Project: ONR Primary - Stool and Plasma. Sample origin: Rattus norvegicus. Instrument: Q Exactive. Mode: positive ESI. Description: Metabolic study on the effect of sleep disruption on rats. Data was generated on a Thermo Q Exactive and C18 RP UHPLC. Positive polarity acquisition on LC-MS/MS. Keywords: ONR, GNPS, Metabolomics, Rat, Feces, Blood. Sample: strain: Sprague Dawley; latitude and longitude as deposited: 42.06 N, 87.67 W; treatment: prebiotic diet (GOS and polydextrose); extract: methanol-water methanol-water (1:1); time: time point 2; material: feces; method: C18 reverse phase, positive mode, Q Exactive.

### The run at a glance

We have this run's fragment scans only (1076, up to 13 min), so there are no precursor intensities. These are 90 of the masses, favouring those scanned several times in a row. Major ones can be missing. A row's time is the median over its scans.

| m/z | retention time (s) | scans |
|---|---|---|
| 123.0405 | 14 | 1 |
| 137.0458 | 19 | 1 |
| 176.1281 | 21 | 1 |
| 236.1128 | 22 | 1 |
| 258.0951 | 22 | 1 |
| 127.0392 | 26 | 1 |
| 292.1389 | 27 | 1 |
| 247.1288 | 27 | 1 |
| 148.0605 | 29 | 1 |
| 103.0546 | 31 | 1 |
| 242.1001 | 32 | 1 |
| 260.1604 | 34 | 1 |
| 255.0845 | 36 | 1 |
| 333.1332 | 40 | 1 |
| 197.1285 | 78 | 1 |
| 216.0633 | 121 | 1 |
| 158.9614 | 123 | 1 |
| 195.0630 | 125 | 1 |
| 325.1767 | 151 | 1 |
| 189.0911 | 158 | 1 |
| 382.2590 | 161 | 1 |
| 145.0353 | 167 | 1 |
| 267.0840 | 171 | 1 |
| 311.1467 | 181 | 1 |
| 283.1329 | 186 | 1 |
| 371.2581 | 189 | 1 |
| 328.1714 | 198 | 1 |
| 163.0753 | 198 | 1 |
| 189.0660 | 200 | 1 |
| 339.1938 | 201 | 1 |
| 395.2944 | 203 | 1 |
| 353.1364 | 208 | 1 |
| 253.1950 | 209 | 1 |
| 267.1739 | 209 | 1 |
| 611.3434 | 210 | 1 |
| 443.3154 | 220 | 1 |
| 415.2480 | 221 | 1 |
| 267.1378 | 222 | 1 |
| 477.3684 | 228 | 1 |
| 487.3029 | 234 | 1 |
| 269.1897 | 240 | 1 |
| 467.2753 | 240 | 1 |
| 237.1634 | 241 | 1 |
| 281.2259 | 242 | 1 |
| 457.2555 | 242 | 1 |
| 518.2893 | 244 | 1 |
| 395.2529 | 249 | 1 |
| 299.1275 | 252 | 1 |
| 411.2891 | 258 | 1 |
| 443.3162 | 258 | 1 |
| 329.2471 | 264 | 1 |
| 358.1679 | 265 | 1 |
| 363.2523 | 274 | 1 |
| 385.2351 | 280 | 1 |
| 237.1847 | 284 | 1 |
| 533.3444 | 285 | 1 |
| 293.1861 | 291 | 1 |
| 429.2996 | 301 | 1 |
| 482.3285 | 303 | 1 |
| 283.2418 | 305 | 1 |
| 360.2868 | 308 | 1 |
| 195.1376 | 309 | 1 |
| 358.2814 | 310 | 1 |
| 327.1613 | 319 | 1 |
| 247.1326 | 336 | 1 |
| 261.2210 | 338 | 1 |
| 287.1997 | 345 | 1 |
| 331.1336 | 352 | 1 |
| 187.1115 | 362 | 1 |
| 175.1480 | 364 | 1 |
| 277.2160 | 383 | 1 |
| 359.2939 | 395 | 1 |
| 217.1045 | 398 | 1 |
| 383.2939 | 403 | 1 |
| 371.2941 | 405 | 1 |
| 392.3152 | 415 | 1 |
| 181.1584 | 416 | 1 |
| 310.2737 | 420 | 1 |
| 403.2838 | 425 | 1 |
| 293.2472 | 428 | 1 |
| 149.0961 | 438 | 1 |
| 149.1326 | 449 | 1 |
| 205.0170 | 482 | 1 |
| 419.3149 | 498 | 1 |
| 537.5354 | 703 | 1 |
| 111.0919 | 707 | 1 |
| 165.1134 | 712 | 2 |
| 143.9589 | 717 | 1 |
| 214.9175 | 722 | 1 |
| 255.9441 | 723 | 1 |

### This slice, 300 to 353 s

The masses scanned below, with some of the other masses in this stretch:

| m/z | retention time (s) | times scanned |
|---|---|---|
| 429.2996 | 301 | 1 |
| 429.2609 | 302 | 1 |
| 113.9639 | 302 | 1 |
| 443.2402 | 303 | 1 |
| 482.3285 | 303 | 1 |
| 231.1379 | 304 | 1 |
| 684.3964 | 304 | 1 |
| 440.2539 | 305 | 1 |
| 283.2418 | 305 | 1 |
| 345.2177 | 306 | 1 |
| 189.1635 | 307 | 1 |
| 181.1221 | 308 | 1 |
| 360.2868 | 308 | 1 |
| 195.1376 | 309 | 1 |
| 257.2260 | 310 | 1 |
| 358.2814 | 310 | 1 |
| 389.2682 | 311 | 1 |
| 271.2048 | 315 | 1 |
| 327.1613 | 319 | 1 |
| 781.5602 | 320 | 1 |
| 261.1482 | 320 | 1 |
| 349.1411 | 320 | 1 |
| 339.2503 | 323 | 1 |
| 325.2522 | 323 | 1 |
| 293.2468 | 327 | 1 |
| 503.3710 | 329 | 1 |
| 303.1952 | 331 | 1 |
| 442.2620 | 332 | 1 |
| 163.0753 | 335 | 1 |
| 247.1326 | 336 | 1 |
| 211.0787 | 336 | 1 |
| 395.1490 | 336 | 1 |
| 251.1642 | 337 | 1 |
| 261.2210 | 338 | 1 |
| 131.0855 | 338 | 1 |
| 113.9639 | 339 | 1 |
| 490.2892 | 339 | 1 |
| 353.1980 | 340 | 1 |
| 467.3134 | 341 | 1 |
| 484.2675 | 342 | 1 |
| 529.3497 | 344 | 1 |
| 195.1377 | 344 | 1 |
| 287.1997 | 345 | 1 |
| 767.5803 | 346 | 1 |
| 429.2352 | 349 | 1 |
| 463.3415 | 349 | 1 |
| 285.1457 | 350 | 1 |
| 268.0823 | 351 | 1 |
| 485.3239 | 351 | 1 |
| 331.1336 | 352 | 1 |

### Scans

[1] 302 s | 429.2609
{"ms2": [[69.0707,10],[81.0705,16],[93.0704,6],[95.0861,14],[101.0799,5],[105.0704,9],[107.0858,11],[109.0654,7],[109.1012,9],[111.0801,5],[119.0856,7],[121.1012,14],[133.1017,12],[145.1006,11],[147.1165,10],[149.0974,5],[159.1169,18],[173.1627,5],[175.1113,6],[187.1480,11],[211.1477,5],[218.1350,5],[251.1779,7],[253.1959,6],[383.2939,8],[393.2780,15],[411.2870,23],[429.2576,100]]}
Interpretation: Small ions: 159.1169 C12H15+, 133.1017 C10H13+, 121.1012 C9H13+, 119.0856 C9H11+, 111.0801 C7H11O+, 109.1012 C8H13+, 109.0654 C7H9O+, 107.0858 C8H11+, 105.0704 C8H9+, 95.0861 C7H11+, 93.0704 C7H9+, 81.0705 C6H9+.

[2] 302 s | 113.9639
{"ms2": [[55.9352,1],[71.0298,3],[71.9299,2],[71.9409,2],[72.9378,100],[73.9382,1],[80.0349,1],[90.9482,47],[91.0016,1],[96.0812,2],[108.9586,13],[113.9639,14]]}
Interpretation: Likely iron adduct ion: FeC2H4NO+. (p = 0.97)

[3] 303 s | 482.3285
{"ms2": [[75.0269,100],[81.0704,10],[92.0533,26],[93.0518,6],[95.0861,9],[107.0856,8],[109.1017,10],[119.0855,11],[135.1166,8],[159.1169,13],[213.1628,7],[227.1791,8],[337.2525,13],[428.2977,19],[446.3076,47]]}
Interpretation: C27H48NO4S+; most likely C27H47NO4S as [M+H]+. No structure assigned. (p = 0.89). Class: Steroids and steroid derivatives.
Peaks:
  428.2977 C27H42NOS+ (3 H2O lost)
  337.2525 C24H33O+
  227.1791 C17H23+
  159.1169 C12H15+
  135.1166 C10H15+
  119.0855 C9H11+
  109.1017 C8H13+
  107.0856 C8H11+
  95.0861 C7H11+
  92.0533 C3H10NS+
  81.0704 C6H9+
  75.0269 C3H7S+
Ranked candidates for C27H47NO4S [M+H]+:
  45% CSCCNC(=O)CCC(C)C1CCC2C3C(O)C(O)C4CC(O)CCC4(C)C3CCC12C
  21% CSCCNC(=O)CCC(C)C1CCC2C3C(O)CC4CC(O)CCC4(C)C3CC(O)C12C
  34% not listed

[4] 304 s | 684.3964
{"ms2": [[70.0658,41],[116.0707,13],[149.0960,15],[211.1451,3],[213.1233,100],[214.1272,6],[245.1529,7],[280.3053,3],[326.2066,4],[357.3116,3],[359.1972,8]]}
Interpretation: Small ions: 149.0960 C10H13O+, 116.0707 C5H10NO2+.

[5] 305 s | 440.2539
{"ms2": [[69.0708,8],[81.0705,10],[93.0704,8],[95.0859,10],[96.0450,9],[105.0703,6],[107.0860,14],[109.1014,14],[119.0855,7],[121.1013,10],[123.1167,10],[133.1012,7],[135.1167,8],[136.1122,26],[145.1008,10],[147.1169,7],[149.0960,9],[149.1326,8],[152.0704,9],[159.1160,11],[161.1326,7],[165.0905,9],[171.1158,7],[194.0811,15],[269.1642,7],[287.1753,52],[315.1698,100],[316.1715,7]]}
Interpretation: Best ion formula, uncertain: C25H34N3O4+. This ion alone may not settle the call. (p = 0.69).
Peaks:
  315.1698 C18H23N2O3+ (C7H11NO lost)
  287.1753 C17H23N2O2+ (C8H11NO2 lost)
  269.1642 C17H21N2O+ (C8H13NO3 lost)
  194.0811 C10H12NO3+
  165.0905 C10H13O2+
  161.1326 C12H17+
  152.0704 C8H10NO2+
  149.1326 C11H17+
  149.0960 C10H13O+
  147.1169 C11H15+
  145.1008 C11H13+
  136.1122 C9H14N+
  135.1167 C10H15+
  133.1012 C10H13+
  123.1167 C9H15+
  121.1013 C9H13+
  119.0855 C9H11+
  109.1014 C8H13+
  107.0860 C8H11+
  105.0703 C8H9+
  96.0450 C5H6NO+
  95.0859 C7H11+
  93.0704 C7H9+
  81.0705 C6H9+
  69.0708 C5H9+

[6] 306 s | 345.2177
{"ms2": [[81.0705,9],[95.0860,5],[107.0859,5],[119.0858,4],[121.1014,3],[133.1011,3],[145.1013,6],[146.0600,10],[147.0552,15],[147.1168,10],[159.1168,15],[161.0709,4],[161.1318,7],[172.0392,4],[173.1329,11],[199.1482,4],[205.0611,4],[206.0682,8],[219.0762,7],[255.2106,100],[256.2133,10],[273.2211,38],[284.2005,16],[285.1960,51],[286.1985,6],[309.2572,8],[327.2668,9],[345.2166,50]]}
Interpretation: C20H29N2O3+; most likely C20H28N2O3 as [M+H]+. No structure assigned. This scan alone may not settle the call. (p = 0.77).
Peaks:
  345.2166 C20H29N2O3+ precursor
  285.1960 C18H25N2O+ (C2H4O2 lost)
  284.2005 C19H26NO+ (CH3NO2 lost)
  273.2211 C19H29O+ (CN2O2 lost)
  255.2106 C19H27+ (CH2N2O3 lost)
  219.0762 C11H11N2O3+ (C9H18 lost)
  205.0611 C10H9N2O3+ (C10H20 lost)
  199.1482 C15H19+ (C5H10N2O3 lost)
  173.1329 C13H17+ (C7H12N2O3 lost)
  161.1318 C12H17+ (C8H12N2O3 lost)
  161.0709 C9H9N2O+ (C11H20O2 lost)
  159.1168 C12H15+ (C8H14N2O3 lost)
  147.1168 C11H15+ (C9H14N2O3 lost)
  147.0552 C8H7N2O+ (C12H22O2 lost)
  146.0600 C9H8NO+ (C11H21NO2 lost)
  145.1013 C11H13+
  107.0859 C8H11+
  95.0860 C7H11+
  81.0705 C6H9+

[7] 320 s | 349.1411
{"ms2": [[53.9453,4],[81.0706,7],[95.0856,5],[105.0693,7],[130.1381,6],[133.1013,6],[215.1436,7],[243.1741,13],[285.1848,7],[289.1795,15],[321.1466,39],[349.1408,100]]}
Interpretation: Ion formula C20H22NaO4+; adduct and structure open. This ion alone may not settle the call. (p = 0.98).
Peaks:
  349.1408 C20H22NaO4+ precursor
  321.1466 C19H22NaO3+ (CO lost)
  215.1436 C15H19O+ (C5H3NaO3 lost)
  133.1013 C10H13+
  105.0693 C8H9+
  95.0856 C7H11+
  81.0706 C6H9+

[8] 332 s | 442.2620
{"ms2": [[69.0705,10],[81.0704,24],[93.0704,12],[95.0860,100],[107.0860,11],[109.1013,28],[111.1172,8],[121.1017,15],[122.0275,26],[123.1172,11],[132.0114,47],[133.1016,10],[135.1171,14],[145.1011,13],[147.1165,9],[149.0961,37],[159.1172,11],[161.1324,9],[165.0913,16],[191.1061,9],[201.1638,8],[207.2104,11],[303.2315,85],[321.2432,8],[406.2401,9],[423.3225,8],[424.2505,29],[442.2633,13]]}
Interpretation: C23H40NO5S+; most likely C23H39NO5S as [M+H]+. No structure assigned. (p = 0.91).
Peaks:
  442.2633 C23H40NO5S+ precursor
  321.2432 C20H33O3+ (C3H7NO2S lost)
  303.2315 C20H31O2+ (C3H9NO3S lost)
  207.2104 C15H27+
  201.1638 C15H21+
  191.1061 C12H15O2+
  165.0913 C10H13O2+
  161.1324 C12H17+
  159.1172 C12H15+
  149.0961 C10H13O+
  147.1165 C11H15+
  145.1011 C11H13+
  135.1171 C10H15+
  133.1016 C10H13+
  132.0114 C4H6NO2S+
  123.1172 C9H15+
  122.0275 C3H8NO2S+
  121.1017 C9H13+
  111.1172 C8H15+
  109.1013 C8H13+
  107.0860 C8H11+
  95.0860 C7H11+
  93.0704 C7H9+
  81.0704 C6H9+
  69.0705 C5H9+

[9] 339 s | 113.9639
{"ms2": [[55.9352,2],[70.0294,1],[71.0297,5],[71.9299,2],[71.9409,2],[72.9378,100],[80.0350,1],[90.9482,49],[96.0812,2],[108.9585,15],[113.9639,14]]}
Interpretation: Likely iron adduct ion: FeC2H4NO+. (p = 0.97)

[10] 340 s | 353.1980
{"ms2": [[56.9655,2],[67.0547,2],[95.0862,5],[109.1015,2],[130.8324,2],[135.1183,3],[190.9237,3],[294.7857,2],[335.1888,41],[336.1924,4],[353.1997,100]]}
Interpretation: Tentative formulas, best first: C19H30ClN2O2+ 0.19; C18H30N2O3P+ 0.09. Neutral losses: H2O to 335.1888. Small ions: 109.1015 C8H13+, 95.0862 C7H11+, 67.0547 C5H7+.

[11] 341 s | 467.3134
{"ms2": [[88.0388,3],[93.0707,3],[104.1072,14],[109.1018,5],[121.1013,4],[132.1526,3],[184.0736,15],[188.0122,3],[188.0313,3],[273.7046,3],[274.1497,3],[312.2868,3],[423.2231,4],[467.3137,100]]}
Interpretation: Small ions: 121.1013 C9H13+, 109.1018 C8H13+, 104.1072 C5H14NO+.

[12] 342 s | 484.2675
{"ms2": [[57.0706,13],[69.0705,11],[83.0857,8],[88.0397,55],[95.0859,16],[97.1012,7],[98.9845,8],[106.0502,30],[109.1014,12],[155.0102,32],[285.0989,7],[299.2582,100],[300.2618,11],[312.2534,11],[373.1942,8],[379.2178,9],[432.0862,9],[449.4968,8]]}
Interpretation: A weak lead: LPS 15:0, C21H42NO9P, [M+H]+. (p = 0.58).
Peaks:
  312.2534 C18H34NO3+ (C3H9O6P lost)
  299.2582 C18H35O3+ (C3H8NO6P lost)
  155.0102 C3H8O5P+
  109.1014 C8H13+
  106.0502 C3H8NO3+
  98.9845 H4O4P+
  97.1012 C7H13+
  95.0859 C7H11+
  88.0397 C3H6NO2+
  83.0857 C6H11+
  69.0705 C5H9+
  57.0706 C4H9+

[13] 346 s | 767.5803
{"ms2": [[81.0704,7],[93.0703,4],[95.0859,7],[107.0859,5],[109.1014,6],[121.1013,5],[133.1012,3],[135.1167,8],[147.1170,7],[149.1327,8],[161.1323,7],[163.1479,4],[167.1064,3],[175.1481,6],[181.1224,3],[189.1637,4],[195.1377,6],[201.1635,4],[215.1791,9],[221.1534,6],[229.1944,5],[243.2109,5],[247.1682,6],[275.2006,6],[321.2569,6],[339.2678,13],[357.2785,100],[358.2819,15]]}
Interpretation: Tentatively CC(CCC(=O)OC1CCC2(C)C(CCC3C2CC(O)C2(C)C(C(C)CCC(=O)O)CCC32)C1)C1CCC2C3CCC4CC(O)CCC4(C)C3CC(O)C12C or a related isomer (C48H78O7, [M+H]+). (p = 0.51).
Peaks:
  357.2785 C24H37O2+
  339.2678 C24H35O+
  275.2006 C18H27O2+
  243.2109 C18H27+
  221.1534 C14H21O2+
  215.1791 C16H23+
  195.1377 C12H19O2+
  175.1481 C13H19+
  163.1479 C12H19+
  161.1323 C12H17+
  149.1327 C11H17+
  147.1170 C11H15+
  135.1167 C10H15+
  121.1013 C9H13+
  109.1014 C8H13+
  107.0859 C8H11+
  95.0859 C7H11+
  81.0704 C6H9+

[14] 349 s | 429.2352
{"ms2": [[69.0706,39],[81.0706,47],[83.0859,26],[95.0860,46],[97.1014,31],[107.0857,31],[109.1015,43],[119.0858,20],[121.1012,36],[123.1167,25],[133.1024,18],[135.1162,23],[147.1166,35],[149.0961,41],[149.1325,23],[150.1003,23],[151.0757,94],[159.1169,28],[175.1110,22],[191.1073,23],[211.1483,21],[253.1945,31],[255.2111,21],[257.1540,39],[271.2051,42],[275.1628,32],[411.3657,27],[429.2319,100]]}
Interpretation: Small ions: 159.1169 C12H15+, 151.0757 C9H11O2+, 149.1325 C11H17+, 149.0961 C10H13O+, 147.1166 C11H15+, 123.1167 C9H15+, 121.1012 C9H13+, 119.0858 C9H11+, 109.1015 C8H13+, 107.0857 C8H11+, 97.1014 C7H13+, 95.0860 C7H11+, 83.0859 C6H11+.

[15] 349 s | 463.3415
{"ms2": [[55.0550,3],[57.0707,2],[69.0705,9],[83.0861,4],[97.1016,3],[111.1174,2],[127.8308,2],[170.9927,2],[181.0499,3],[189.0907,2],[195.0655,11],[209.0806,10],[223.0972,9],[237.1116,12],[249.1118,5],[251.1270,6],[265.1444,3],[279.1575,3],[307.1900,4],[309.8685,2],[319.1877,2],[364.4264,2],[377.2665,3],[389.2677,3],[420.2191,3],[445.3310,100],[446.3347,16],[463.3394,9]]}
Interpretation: Best ion formula, uncertain: C28H47O5+. (p = 0.66).
Peaks:
  463.3394 C28H47O5+ precursor
  445.3310 C28H45O4+ (H2O lost)
  249.1118 C14H17O4+
  237.1116 C13H17O4+
  223.0972 C12H15O4+
  209.0806 C11H13O4+
  195.0655 C10H11O4+
  69.0705 C5H9+

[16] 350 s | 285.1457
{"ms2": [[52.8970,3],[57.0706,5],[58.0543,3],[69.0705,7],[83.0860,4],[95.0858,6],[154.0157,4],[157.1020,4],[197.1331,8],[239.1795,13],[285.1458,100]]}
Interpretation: Best ion formula, uncertain: C16H22NaO3+. This scan alone may not settle the call. (p = 0.84).
Peaks:
  285.1458 C16H22NaO3+ precursor
  197.1331 C15H17+
  157.1020 C12H13+ (C4H9NaO3 lost)
  95.0858 C7H11+ (C9H11NaO3 lost)
  83.0860 C6H11+
  69.0705 C5H9+
  57.0706 C4H9+
Ranked candidates for C16H22O3 [M+Na]+:
  17% fencibutirol, CCC(C(=O)O)C1(O)CCC(c2ccccc2)CC1
  83% not listed

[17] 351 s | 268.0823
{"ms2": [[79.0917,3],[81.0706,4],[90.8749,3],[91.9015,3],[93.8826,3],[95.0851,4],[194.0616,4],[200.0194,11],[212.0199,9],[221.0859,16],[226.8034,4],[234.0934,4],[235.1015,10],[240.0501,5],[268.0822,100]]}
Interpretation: Neutral losses: C4H8 to 212.0199, C5H8 to 200.0194.

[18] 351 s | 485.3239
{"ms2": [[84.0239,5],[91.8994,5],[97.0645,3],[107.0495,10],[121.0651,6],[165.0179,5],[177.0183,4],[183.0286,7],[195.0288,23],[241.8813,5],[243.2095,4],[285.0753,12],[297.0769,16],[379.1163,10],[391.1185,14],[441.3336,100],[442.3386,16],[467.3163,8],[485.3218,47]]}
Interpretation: C28H46NaO5+; most likely C28H46O5 as [M+Na]+. No structure assigned. This scan alone may not settle the call. (p = 0.90).
Peaks:
  485.3218 C28H46NaO5+ precursor
  441.3336 C27H46NaO3+ (CO2 lost)
  195.0288 C9H7O5+
  183.0286 C8H7O5+
  177.0183 C9H5O4+
  165.0179 C8H5O4+
  121.0651 C8H9O+
  107.0495 C7H7O+

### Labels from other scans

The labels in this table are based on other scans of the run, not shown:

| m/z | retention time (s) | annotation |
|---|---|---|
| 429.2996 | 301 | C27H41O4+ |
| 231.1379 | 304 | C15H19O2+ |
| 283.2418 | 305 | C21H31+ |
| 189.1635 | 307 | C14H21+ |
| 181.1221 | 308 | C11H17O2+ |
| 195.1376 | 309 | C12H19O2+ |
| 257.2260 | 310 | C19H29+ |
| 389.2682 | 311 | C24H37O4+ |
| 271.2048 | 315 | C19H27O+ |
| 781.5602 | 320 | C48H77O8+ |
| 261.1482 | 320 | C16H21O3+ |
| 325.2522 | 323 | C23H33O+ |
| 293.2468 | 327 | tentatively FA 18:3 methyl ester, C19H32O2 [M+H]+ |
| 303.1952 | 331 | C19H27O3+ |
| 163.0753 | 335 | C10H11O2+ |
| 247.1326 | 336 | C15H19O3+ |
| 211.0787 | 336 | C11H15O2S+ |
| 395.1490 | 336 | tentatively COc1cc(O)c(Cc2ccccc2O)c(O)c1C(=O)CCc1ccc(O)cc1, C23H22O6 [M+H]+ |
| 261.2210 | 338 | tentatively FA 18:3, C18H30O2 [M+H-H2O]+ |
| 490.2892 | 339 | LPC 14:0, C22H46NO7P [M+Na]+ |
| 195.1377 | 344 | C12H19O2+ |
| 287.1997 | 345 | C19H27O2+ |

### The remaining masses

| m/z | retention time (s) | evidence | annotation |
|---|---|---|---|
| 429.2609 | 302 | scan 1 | not assigned |
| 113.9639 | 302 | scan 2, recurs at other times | probably an iron adduct ion (perhaps background, or a peak's tail) |
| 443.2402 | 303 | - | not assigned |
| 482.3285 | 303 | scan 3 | probably C27H47NO4S [M+H]+ |
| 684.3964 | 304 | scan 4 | not assigned |
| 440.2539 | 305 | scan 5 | tentatively C25H34N3O4+ |
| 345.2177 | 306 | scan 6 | probably C20H28N2O3 [M+H]+ |
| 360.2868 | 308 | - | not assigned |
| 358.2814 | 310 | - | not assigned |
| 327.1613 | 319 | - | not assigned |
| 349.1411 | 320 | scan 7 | probably C20H22NaO4+ |
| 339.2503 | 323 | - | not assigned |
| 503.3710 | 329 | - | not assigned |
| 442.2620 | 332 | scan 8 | probably C23H39NO5S [M+H]+ |
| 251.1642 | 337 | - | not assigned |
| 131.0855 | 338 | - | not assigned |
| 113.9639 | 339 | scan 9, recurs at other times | probably an iron adduct ion (perhaps background, or a peak's tail) |
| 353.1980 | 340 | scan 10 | not assigned |
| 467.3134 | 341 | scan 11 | not assigned |
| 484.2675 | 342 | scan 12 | tentatively LPS 15:0, C21H42NO9P [M+H]+ |
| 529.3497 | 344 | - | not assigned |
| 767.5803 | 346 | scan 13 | tentatively CC(CCC(=O)OC1CCC2(C)C(CCC3C2CC(O)C2(C)C(C(C)CCC(=O)O)CCC32)C1)C1CCC2C3CCC4CC(O)CCC4(C)C3CC(O)C12C or an isomer, C48H78O7 [M+H]+ |
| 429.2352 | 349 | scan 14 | not assigned |
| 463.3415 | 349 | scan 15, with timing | probably [M+H]+ of the molecule that gives 485.3239 (C28H46O5) |
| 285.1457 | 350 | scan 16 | tentatively C16H22NaO3+ |
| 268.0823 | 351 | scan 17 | not assigned |
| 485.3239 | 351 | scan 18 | probably C28H46O5 [M+Na]+ |
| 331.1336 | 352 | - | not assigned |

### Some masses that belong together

- At 351 s, 2 masses probably come from one molecule, C28H46O5: 485.3239 [M+Na]+ and 463.3415 [M+H]+.